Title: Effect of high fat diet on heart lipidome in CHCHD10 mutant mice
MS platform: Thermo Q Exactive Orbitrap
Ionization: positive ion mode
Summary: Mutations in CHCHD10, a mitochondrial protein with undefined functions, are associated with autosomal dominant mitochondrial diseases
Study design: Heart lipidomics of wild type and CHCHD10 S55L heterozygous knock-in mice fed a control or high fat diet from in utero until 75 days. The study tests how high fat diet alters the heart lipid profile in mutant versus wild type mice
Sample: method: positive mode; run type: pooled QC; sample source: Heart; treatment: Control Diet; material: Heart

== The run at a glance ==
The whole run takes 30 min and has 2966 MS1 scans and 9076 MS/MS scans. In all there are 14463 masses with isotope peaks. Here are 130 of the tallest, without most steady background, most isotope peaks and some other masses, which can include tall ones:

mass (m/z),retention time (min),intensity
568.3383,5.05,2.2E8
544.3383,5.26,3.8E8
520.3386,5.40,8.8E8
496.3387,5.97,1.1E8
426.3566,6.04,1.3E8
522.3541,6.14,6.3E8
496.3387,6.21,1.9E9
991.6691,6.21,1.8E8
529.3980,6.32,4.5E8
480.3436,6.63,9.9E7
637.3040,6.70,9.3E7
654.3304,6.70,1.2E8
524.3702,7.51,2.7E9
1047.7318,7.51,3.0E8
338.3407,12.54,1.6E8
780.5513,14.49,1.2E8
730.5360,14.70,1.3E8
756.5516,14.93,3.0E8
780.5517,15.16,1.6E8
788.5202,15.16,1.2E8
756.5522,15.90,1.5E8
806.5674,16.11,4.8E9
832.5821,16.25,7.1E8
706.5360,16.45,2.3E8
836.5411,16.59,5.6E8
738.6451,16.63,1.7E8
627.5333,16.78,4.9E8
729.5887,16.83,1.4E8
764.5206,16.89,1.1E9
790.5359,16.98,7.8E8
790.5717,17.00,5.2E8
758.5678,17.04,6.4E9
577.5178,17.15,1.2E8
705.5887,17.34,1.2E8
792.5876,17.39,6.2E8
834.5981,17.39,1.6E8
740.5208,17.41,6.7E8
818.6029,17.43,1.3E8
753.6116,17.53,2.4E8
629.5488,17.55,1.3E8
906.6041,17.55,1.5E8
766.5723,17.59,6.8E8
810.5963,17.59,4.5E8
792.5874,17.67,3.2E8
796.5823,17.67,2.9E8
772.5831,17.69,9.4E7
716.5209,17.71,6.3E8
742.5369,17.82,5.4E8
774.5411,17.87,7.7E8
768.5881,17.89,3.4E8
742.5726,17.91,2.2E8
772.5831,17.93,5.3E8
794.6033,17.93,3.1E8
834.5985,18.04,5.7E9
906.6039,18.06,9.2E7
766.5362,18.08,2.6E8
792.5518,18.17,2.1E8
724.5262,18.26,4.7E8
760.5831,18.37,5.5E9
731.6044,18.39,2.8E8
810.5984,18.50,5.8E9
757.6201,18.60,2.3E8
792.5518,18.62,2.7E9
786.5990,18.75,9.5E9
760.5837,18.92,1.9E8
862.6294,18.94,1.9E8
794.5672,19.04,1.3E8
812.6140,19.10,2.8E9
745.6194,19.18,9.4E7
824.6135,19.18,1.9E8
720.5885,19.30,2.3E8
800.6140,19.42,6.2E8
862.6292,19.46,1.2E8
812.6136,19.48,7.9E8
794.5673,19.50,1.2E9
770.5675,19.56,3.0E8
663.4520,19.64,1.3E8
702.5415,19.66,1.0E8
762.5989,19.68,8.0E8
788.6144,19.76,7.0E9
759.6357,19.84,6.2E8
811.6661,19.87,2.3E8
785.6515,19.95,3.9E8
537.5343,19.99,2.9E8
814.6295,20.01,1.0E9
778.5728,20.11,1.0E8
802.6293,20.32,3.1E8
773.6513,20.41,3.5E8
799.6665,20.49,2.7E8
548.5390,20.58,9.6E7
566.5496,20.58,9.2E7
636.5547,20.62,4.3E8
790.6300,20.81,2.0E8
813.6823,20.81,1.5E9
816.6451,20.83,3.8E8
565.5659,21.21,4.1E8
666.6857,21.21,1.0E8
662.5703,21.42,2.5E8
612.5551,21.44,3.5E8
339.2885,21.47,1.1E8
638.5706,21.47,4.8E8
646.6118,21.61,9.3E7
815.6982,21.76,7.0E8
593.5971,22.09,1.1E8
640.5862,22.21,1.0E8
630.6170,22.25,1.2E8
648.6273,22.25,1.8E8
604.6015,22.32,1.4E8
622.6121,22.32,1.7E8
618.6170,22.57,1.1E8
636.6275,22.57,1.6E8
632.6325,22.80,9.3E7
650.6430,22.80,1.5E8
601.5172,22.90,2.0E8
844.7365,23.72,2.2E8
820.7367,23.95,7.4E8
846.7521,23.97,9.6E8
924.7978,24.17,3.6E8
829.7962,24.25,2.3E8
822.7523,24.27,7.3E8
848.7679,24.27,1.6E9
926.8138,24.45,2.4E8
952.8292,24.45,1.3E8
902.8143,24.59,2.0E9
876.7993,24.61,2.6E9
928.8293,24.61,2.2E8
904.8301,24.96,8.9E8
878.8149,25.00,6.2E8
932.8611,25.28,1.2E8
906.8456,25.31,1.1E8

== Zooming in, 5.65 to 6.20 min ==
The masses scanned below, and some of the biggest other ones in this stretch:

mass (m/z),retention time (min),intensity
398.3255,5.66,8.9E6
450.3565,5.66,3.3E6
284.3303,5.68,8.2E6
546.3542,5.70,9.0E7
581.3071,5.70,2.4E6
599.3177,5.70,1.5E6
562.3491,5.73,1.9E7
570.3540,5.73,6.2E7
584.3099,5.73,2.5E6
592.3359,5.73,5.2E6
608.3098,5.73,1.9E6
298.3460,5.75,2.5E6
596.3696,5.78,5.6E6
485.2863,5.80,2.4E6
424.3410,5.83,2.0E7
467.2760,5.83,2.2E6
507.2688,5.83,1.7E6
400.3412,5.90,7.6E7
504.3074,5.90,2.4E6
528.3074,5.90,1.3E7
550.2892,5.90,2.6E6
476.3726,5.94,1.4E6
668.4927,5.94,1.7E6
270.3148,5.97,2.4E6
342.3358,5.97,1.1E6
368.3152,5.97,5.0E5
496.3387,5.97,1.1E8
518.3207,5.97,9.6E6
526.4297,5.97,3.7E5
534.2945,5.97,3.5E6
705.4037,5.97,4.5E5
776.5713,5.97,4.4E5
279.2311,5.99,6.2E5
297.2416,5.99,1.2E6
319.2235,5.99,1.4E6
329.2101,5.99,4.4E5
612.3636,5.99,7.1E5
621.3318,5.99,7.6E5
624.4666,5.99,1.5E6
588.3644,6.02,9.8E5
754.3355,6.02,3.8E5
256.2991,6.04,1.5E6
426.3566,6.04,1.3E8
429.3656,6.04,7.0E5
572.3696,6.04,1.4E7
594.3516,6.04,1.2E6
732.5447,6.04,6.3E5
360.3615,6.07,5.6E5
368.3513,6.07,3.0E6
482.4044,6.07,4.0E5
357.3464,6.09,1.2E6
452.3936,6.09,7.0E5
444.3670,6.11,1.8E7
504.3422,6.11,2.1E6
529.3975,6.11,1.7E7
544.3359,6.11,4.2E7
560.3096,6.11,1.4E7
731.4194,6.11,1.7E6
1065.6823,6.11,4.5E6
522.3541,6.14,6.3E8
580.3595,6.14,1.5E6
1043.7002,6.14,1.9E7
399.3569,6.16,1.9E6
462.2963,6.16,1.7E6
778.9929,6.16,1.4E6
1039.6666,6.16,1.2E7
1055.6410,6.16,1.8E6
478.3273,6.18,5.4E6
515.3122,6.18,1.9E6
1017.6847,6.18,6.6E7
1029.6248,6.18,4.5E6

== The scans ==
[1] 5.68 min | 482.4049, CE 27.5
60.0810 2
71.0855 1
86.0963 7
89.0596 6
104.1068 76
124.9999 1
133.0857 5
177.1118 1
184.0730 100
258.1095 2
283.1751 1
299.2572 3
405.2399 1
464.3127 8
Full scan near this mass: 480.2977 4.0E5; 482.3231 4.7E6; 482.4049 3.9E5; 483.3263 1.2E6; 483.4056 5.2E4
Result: Small ions: 104.1068 C5H14NO+, 89.0596 C4H9O2+, 86.0963 C5H12N+. The spectrum may be mixed.

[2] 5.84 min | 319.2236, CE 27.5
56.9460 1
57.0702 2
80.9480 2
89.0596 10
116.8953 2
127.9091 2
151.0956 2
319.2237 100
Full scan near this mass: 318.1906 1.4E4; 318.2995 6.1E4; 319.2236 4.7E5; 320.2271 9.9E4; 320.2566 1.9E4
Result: Tentative composition C18H32NaO3+. A better scan would help confirm this.
Peak assignments: 319.2237 precursor; 57.0702 C4H9+

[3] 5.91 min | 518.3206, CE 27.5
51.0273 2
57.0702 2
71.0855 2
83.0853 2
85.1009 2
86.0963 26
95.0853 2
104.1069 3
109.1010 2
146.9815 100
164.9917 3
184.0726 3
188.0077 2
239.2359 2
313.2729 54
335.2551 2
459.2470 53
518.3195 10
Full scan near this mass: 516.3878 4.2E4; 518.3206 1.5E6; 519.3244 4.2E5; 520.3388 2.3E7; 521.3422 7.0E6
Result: Probably LPC 16:0, C24H50NO7P, as [M+Na]+.
Peak assignments: 518.3195 precursor; 459.2470 C21H41NaO7P+ (loss of C3H9N); 313.2729 C19H37O3+; 146.9815 C2H5NaO4P+; 86.0963 C5H12N+

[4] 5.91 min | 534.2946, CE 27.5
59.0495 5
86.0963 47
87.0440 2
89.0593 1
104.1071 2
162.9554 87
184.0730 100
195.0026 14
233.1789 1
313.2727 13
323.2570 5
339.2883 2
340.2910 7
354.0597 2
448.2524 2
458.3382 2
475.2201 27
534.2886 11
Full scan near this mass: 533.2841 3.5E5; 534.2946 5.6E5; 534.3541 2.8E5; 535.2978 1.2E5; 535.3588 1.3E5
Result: Appears at about the same time as scan 3, and together they fit one molecule, C24H50NO7P, as [M+Na]+ there and [M+K]+ here. Tentatively the lipid LPC 16:0 (C24H50NO7P, [M+K]+).
Peak assignments: 534.2886 precursor; 475.2201 C21H41KO7P+ (loss of C3H9N); 323.2570 C20H35O3+; 313.2727 C19H37O3+; 162.9554 C2H5KO4P+; 86.0963 C5H12N+; 59.0495 C3H7O+

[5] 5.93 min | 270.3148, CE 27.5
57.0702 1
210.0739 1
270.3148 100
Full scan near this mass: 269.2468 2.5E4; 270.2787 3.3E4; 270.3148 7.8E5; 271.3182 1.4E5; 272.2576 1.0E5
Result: The ion is C18H40N+. Likely class: Organonitrogen compounds. A better scan would help confirm this.
Peak assignments: 270.3148 precursor; 57.0702 C4H9+

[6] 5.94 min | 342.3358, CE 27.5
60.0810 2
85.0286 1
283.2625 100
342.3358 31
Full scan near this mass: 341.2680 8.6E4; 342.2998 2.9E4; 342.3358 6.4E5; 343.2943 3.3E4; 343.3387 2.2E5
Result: The ion is C21H44NO2+. Likely class: Organonitrogen compounds.
Peak assignments: 342.3358 precursor; 283.2625 C18H35O2+ (loss of C3H9N)

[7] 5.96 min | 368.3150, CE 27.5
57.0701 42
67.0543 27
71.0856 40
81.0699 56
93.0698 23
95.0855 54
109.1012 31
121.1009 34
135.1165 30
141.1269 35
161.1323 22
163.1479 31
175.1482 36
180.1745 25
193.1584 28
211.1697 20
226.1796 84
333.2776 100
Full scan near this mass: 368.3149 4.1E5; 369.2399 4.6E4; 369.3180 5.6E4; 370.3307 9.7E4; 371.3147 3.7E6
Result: Ion C22H42NO3+, likely [M+H]+ of C22H41NO3; structure open.
Peak assignments: 333.2776 C22H37O2+ (loss of H2O + NH3); 226.1796 C13H24NO2+; 211.1697 C13H23O2+; 193.1584 C13H21O+; 180.1745 C12H22N+; 175.1482 C13H19+; 163.1479 C12H19+; 161.1323 C12H17+; 141.1269 C9H17O+; 135.1165 C10H15+; 121.1009 C9H13+; 109.1012 C8H13+; 95.0855 C7H11+; 93.0698 C7H9+; 81.0699 C6H9+; 71.0856 C5H11+; 67.0543 C5H7+; 57.0701 C4H9+

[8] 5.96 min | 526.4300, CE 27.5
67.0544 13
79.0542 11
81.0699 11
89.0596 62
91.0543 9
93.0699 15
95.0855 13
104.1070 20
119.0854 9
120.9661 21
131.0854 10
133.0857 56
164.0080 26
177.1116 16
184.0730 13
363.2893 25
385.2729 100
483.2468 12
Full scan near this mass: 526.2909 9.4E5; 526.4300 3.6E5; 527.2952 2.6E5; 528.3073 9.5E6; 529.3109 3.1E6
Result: Tentative composition C27H60NO8+. The call may need more than this one scan. The spectrum may be mixed.
Peak assignments: 131.0854 C10H11+; 119.0854 C9H11+; 95.0855 C7H11+; 93.0699 C7H9+; 91.0543 C7H7+; 81.0699 C6H9+; 79.0542 C6H7+; 67.0544 C5H7+
Chance of each structure for C27H56O8 [M+NH4]+: CCCCCCCCCCCCCOCCOCCOCCOCCOCCOCCOCCO 10%; CCCCCCCCCCCC(C)OCCOCCOCCOCCOCCOCCOCCO (in silico) 4%; none of these 86%

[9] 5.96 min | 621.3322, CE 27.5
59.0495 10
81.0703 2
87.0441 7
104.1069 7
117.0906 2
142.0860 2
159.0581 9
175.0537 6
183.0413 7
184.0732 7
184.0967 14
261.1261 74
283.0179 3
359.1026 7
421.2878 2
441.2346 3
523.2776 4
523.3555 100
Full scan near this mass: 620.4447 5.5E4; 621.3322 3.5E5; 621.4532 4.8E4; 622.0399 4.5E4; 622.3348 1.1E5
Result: Ion C29H54N2O8PS+, likely [M+H]+ of C29H53N2O8PS; structure open. Likely class: Carboxylic acids and derivatives.
Peak assignments: 523.3555 C29H51N2O4S+ (loss of H3PO4); 359.1026 C11H24N2O7PS+; 184.0967 C9H14NO3+; 183.0413 C5H12O5P+; 159.0581 C6H11N2OS+; 104.1069 C5H14NO+; 87.0441 C4H7O2+; 59.0495 C3H7O+
Chance of each structure for C29H53N2O8PS [M+H]+: CCCCCC=CCC=CCCCCCCCC(=O)SCCNC(=O)CCNC(=O)C(O)C(C)(C)COP(=O)(O)O 48%; none of these 52%

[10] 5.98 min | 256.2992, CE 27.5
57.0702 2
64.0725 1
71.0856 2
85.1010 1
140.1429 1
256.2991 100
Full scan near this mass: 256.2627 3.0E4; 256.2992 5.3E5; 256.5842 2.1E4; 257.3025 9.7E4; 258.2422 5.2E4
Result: The ion is C17H38N+. Likely class: Organonitrogen compounds.
Peak assignments: 256.2991 precursor; 85.1010 C6H13+; 71.0856 C5H11+; 57.0702 C4H9+

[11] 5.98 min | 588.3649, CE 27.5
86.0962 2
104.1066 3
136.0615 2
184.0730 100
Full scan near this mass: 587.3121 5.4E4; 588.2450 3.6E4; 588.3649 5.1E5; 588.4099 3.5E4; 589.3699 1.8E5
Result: Probably PC 22:3, C30H54NO8P, as [M+H]+.

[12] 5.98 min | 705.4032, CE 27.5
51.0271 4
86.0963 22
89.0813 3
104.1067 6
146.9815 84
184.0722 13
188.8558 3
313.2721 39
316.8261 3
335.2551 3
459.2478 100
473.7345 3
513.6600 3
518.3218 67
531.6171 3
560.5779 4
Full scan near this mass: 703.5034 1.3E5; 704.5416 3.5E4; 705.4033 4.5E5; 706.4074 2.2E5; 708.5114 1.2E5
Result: Small ions: 104.1067 C5H14NO+, 86.0963 C5H12N+.

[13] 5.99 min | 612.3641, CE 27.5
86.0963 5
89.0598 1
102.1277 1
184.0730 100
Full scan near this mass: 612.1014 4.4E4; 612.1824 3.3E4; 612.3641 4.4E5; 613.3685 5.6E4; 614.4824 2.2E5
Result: Probably PC 24:5, C32H54NO8P, as [M+H]+.
Peak assignments: 86.0963 C5H12N+

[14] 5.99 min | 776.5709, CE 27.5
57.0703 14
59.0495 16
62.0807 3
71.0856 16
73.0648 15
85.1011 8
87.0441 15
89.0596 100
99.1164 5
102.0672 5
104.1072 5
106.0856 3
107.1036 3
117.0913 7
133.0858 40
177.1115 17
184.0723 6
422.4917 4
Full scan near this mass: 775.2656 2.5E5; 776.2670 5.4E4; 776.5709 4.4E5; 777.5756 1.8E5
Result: Ion C38H82NO14+, likely [M+NH4]+ of C38H78O14; structure open. Likely class: Organooxygen compounds.
Peak assignments: 177.1115 C8H17O4+; 133.0858 C6H13O3+; 117.0913 C6H13O2+; 99.1164 C7H15+; 89.0596 C4H9O2+; 87.0441 C4H7O2+; 85.1011 C6H13+; 73.0648 C4H9O+; 71.0856 C5H11+; 59.0495 C3H7O+; 57.0703 C4H9+

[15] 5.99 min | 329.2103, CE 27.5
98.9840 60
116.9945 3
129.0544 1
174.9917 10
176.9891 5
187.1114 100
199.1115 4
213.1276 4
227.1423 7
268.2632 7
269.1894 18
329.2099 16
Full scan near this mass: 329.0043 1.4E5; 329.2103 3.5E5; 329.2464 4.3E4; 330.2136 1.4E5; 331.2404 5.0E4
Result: Ion C21H29O3+, likely [M+H]+ of C21H28O3; structure open.
Peak assignments: 329.2099 precursor; 269.1894 C19H25O+ (loss of C2H4O2); 227.1423 C16H19O+; 199.1115 C14H15O+; 187.1114 C13H15O+
Chance of each structure for C21H28O3 [M+H]+: methyl 7-oxodehydroabietate, COC(=O)C1(C)CCCC2(C)c3ccc(C(C)C)cc3C(=O)CC12 41%; COC(=O)C1(C)CCCC2(C)c3cc(O)c(C(C)C)cc3C=CC12 6%; C=C(C)c1cc(O)cc2c1CCC1C(C)(C(=O)OC)CCCC21C 6%; none of these 47%

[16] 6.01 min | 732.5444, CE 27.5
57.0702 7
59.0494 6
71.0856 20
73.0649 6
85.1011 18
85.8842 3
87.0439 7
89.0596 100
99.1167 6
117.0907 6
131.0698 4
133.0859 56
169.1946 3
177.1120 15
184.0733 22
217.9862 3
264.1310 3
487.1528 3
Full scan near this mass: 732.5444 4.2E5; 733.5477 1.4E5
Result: Ion C36H78NO13+, likely [M+NH4]+ of C36H74O13; structure open. Likely class: Organooxygen compounds.
Peak assignments: 177.1120 C8H17O4+; 133.0859 C6H13O3+; 131.0698 C6H11O3+; 117.0907 C6H13O2+; 99.1167 C7H15+; 89.0596 C4H9O2+; 87.0439 C4H7O2+; 85.1011 C6H13+; 73.0649 C4H9O+; 71.0856 C5H11+; 59.0494 C3H7O+; 57.0702 C4H9+
Chance of each structure for C36H74O13 [M+NH4]+: CCCCCCCCCCCCOCCOCCOCCOCCOCCOCCOCCOCCOCCOCCOCCOCCO 46%; none of these 54%

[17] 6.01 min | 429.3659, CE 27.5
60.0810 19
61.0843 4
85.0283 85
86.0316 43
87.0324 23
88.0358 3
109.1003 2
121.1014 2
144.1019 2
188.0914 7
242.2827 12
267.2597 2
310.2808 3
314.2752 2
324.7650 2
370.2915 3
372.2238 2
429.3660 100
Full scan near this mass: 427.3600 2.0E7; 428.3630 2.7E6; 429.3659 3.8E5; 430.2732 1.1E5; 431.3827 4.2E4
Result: Small ions: 85.0283 C4H5O2+, 60.0810 C3H10N+.

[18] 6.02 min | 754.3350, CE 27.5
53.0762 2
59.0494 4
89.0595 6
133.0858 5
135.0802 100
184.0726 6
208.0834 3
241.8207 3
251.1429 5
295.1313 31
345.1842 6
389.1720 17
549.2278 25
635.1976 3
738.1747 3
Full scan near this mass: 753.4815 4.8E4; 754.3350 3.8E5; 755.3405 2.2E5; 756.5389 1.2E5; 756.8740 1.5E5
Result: Small ions: 135.0802 C9H11O+, 89.0595 C4H9O2+.

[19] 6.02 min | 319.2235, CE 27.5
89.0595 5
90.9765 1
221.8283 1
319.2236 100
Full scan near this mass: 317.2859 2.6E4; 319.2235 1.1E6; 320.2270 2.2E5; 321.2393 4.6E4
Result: Tentative composition C18H32NaO3+.

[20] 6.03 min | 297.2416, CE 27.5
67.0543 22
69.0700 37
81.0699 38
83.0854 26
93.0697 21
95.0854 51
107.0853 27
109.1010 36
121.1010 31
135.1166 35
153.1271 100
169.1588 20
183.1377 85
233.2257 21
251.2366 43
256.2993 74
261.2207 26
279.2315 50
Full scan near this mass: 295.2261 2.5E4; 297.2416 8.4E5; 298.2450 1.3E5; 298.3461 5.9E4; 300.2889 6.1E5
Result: The ion is C18H33O3+.
Peak assignments: 279.2315 C18H31O2+ (loss of H2O); 261.2207 C18H29O+ (loss of 2 H2O); 251.2366 C17H31O+ (loss of CH2O2); 233.2257 C17H29+ (loss of CH2O2 + H2O); 183.1377 C11H19O2+; 169.1588 C11H21O+; 153.1271 C10H17O+; 135.1166 C10H15+; 121.1010 C9H13+; 109.1010 C8H13+; 107.0853 C8H11+; 95.0854 C7H11+; 93.0697 C7H9+; 83.0854 C6H11+; 81.0699 C6H9+; 69.0700 C5H9+; 67.0543 C5H7+

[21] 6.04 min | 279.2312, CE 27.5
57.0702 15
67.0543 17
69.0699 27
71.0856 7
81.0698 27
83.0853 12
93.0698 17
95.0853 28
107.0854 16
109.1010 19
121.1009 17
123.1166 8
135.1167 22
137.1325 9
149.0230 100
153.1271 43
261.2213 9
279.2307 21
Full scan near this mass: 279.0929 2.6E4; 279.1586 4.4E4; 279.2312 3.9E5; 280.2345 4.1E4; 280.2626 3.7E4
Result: Comes out with scan 20, and the two masses fit one molecule, C18H32O3, as [M+H]+ there and [M+H-H2O]+ here. So this ion is probably C18H31O2+.
Peak assignments: 279.2307 precursor; 261.2213 C18H29O+ (loss of H2O); 153.1271 C10H17O+; 137.1325 C10H17+; 135.1167 C10H15+; 123.1166 C9H15+; 121.1009 C9H13+; 109.1010 C8H13+; 107.0854 C8H11+; 95.0853 C7H11+; 93.0698 C7H9+; 83.0853 C6H11+; 81.0698 C6H9+; 71.0856 C5H11+; 69.0699 C5H9+; 67.0543 C5H7+; 57.0702 C4H9+

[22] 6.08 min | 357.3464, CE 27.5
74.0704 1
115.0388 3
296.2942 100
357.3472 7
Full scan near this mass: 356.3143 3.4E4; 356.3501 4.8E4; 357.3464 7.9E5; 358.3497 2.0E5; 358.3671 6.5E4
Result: Tentative composition C21H45N2O2+.
Peak assignments: 357.3472 precursor; 296.2942 C19H38NO+ (loss of C2H7NO)

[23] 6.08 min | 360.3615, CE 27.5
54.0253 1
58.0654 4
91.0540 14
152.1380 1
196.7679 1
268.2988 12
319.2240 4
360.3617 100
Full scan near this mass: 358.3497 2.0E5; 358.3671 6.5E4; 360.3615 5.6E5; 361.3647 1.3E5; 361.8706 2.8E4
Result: The ion is C25H46N+. Likely class: Benzene and substituted derivatives.
Peak assignments: 360.3617 precursor; 268.2988 C18H38N+ (loss of C7H8); 91.0540 C7H7+; 58.0654 C3H8N+

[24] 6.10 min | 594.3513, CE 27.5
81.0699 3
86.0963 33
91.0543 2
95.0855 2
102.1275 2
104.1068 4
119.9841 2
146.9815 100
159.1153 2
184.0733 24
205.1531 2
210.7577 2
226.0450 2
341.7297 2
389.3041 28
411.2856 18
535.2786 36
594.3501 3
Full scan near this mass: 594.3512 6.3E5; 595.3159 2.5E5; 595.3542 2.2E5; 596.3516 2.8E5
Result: [M+Na]+ of LPC 22:4, C30H54NO7P.
Peak assignments: 594.3501 precursor; 535.2786 C27H45NaO7P+ (loss of C3H9N); 389.3041 C25H41O3+; 146.9815 C2H5NaO4P+; 86.0963 C5H12N+

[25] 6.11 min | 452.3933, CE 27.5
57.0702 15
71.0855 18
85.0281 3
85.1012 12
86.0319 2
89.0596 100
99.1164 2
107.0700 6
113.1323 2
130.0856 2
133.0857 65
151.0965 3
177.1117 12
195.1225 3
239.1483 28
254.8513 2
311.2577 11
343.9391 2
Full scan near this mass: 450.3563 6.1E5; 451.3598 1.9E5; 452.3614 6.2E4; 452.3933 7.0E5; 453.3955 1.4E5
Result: [M+NH4]+ of C24H50O6; a weak lead is CCCCCCCCCCCCCCOCCOCCOCCOCCOCCO or something close to it. Likely class: Organooxygen compounds.
Peak assignments: 239.1483 C10H23O6+; 107.0700 C4H11O3+; 85.1012 C6H13+; 71.0855 C5H11+; 57.0702 C4H9+
Chance of each structure for C24H50O6 [M+NH4]+: CCCCCCCCCCCCCCOCCOCCOCCOCCOCCO 43%; none of these 57%

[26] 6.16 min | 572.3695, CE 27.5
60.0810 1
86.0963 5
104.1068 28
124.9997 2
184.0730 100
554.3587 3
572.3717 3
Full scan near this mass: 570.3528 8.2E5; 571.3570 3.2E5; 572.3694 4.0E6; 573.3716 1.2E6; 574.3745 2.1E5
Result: Elutes with scan 24, and together they fit one molecule, C30H54NO7P, as [M+Na]+ there and [M+H]+ here. Level 3: LPC 22:4 | C30H54NO7P | [M+H]+.
Peak assignments: 572.3717 precursor; 104.1068 C5H14NO+; 86.0963 C5H12N+

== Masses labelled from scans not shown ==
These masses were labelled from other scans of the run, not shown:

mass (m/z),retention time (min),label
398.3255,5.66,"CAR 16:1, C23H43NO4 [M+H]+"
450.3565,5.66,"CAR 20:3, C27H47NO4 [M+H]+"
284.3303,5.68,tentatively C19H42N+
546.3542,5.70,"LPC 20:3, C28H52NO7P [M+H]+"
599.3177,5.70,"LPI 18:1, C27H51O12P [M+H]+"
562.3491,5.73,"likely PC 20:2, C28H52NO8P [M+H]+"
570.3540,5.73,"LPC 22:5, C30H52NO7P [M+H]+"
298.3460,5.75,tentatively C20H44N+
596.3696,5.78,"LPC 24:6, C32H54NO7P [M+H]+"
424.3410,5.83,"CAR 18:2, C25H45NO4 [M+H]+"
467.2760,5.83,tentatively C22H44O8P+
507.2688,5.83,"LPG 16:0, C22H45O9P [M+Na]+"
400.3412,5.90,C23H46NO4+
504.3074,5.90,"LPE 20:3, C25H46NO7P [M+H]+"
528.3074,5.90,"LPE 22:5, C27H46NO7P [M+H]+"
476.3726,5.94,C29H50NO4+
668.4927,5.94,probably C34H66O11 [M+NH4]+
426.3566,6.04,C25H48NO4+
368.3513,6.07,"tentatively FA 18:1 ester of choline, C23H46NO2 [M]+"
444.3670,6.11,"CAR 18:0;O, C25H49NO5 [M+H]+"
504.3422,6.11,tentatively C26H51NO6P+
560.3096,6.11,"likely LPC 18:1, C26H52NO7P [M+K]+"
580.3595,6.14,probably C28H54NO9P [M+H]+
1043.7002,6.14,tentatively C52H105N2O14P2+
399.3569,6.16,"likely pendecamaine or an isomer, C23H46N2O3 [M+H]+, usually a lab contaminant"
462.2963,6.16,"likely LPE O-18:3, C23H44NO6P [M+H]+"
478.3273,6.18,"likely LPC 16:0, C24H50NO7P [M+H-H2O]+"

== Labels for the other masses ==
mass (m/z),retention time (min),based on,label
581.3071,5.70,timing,probably [M+H-H2O]+ of the molecule that gives 599.3177 (LPI 18:1)
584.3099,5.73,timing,probably [M+K]+ of the molecule that gives 546.3542 (LPC 20:3)
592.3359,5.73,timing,probably [M+Na]+ of the molecule that gives 570.3540 (LPC 22:5)
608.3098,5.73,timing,probably [M+K]+ of the molecule that gives 570.3540 (LPC 22:5)
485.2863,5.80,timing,probably [M+H]+ of the molecule that gives 507.2688 (LPG 16:0)
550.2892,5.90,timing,probably [M+Na]+ of the molecule that gives 528.3074 (LPE 22:5)
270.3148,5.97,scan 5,probably C18H40N+
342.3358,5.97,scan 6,C21H44NO2+
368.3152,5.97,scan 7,probably C22H41NO3 [M+H]+
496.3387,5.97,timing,probably [M+H]+ of the molecule that gives 518.3207 (likely LPC 16:0)
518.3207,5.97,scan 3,"likely LPC 16:0, C24H50NO7P [M+Na]+"
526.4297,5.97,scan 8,tentatively C27H60NO8+ (the spectrum may be mixed)
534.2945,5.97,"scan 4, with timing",probably [M+K]+ of the molecule that gives 518.3207 (likely LPC 16:0)
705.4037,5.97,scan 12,unassigned
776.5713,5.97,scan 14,probably C38H78O14 [M+NH4]+
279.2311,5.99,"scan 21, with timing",probably [M+H-H2O]+ of the molecule that gives 297.2416 (C18H32O3)
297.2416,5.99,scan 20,"C18H33O3+, which with 319.2235 and 279.2311 fits [M+H]+ of C18H32O3"
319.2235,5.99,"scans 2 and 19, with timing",probably [M+Na]+ of the molecule that gives 297.2416 (C18H32O3)
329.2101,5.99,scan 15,probably C21H28O3 [M+H]+
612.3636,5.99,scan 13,"likely PC 24:5, C32H54NO8P [M+H]+"
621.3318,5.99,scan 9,probably C29H53N2O8PS [M+H]+
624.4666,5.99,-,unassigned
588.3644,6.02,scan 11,"likely PC 22:3, C30H54NO8P [M+H]+"
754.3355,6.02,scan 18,unassigned
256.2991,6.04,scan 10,C17H38N+
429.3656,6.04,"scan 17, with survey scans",probably an isotope peak of 426.3566
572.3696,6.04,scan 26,"LPC 22:4, C30H54NO7P [M+H]+"
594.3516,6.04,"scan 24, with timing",probably [M+Na]+ of the molecule that gives 572.3696 (LPC 22:4)
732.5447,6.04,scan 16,probably C36H74O13 [M+NH4]+
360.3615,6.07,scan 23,C25H46N+
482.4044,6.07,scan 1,unassigned
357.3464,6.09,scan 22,tentatively C21H45N2O2+
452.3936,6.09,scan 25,"tentatively CCCCCCCCCCCCCCOCCOCCOCCOCCOCCO or an isomer, C24H50O6 [M+NH4]+, usually a lab contaminant"
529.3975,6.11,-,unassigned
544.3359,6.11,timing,probably [M+Na]+ of the molecule that gives 560.3096 (likely LPC 18:1)
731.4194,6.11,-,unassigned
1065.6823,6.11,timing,probably [2M+Na]+ of the molecule that gives 560.3096 (likely LPC 18:1)
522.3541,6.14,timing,probably [M+H]+ of the molecule that gives 560.3096 (likely LPC 18:1)
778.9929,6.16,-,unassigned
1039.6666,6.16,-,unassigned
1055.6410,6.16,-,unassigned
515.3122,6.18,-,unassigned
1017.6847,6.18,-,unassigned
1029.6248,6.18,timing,probably [2M+K]+ of the molecule that gives 478.3273 (likely LPC 16:0)

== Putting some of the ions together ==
- At 5.70 min, 2 masses probably come from one molecule, LPC 20:3 (C28H52NO7P): 546.3542 [M+H]+ and 584.3099 [M+K]+.
- At 5.70 min, 2 masses probably come from one molecule, LPI 18:1 (C27H51O12P): 599.3177 [M+H]+ and 581.3071 [M+H-H2O]+.
- At 5.73 min, 3 masses probably come from one molecule, LPC 22:5 (C30H52NO7P): 570.3540 [M+H]+, 592.3359 [M+Na]+ and 608.3098 [M+K]+.
- At 5.83 min, 2 masses probably come from one molecule, LPG 16:0 (C22H45O9P): 507.2688 [M+Na]+ and 485.2863 [M+H]+.
- At 5.90 min, 2 masses probably come from one molecule, LPE 22:5 (C27H46NO7P): 528.3074 [M+H]+ and 550.2892 [M+Na]+.
- At 5.97 min, 3 masses probably come from one molecule, likely LPC 16:0 (C24H50NO7P): 518.3207 [M+Na]+, 496.3387 [M+H]+ and 534.2945 [M+K]+.
- At 5.99 min, 3 masses probably come from one molecule, C18H32O3: 297.2416 [M+H]+, 319.2235 [M+Na]+ and 279.2311 [M+H-H2O]+.
- At 6.04 min, 2 masses probably come from one molecule, LPC 22:4 (C30H54NO7P): 572.3696 [M+H]+ and 594.3516 [M+Na]+.
- At 6.11 min, 4 masses probably come from one molecule, likely LPC 18:1 (C26H52NO7P): 560.3096 [M+K]+, 522.3541 [M+H]+, 544.3359 [M+Na]+ and 1065.6823 [2M+Na]+.
- At 6.18 min, 2 masses probably come from one molecule, likely LPC 16:0 (C24H50NO7P): 478.3273 [M+H-H2O]+ and 1029.6248 [2M+K]+.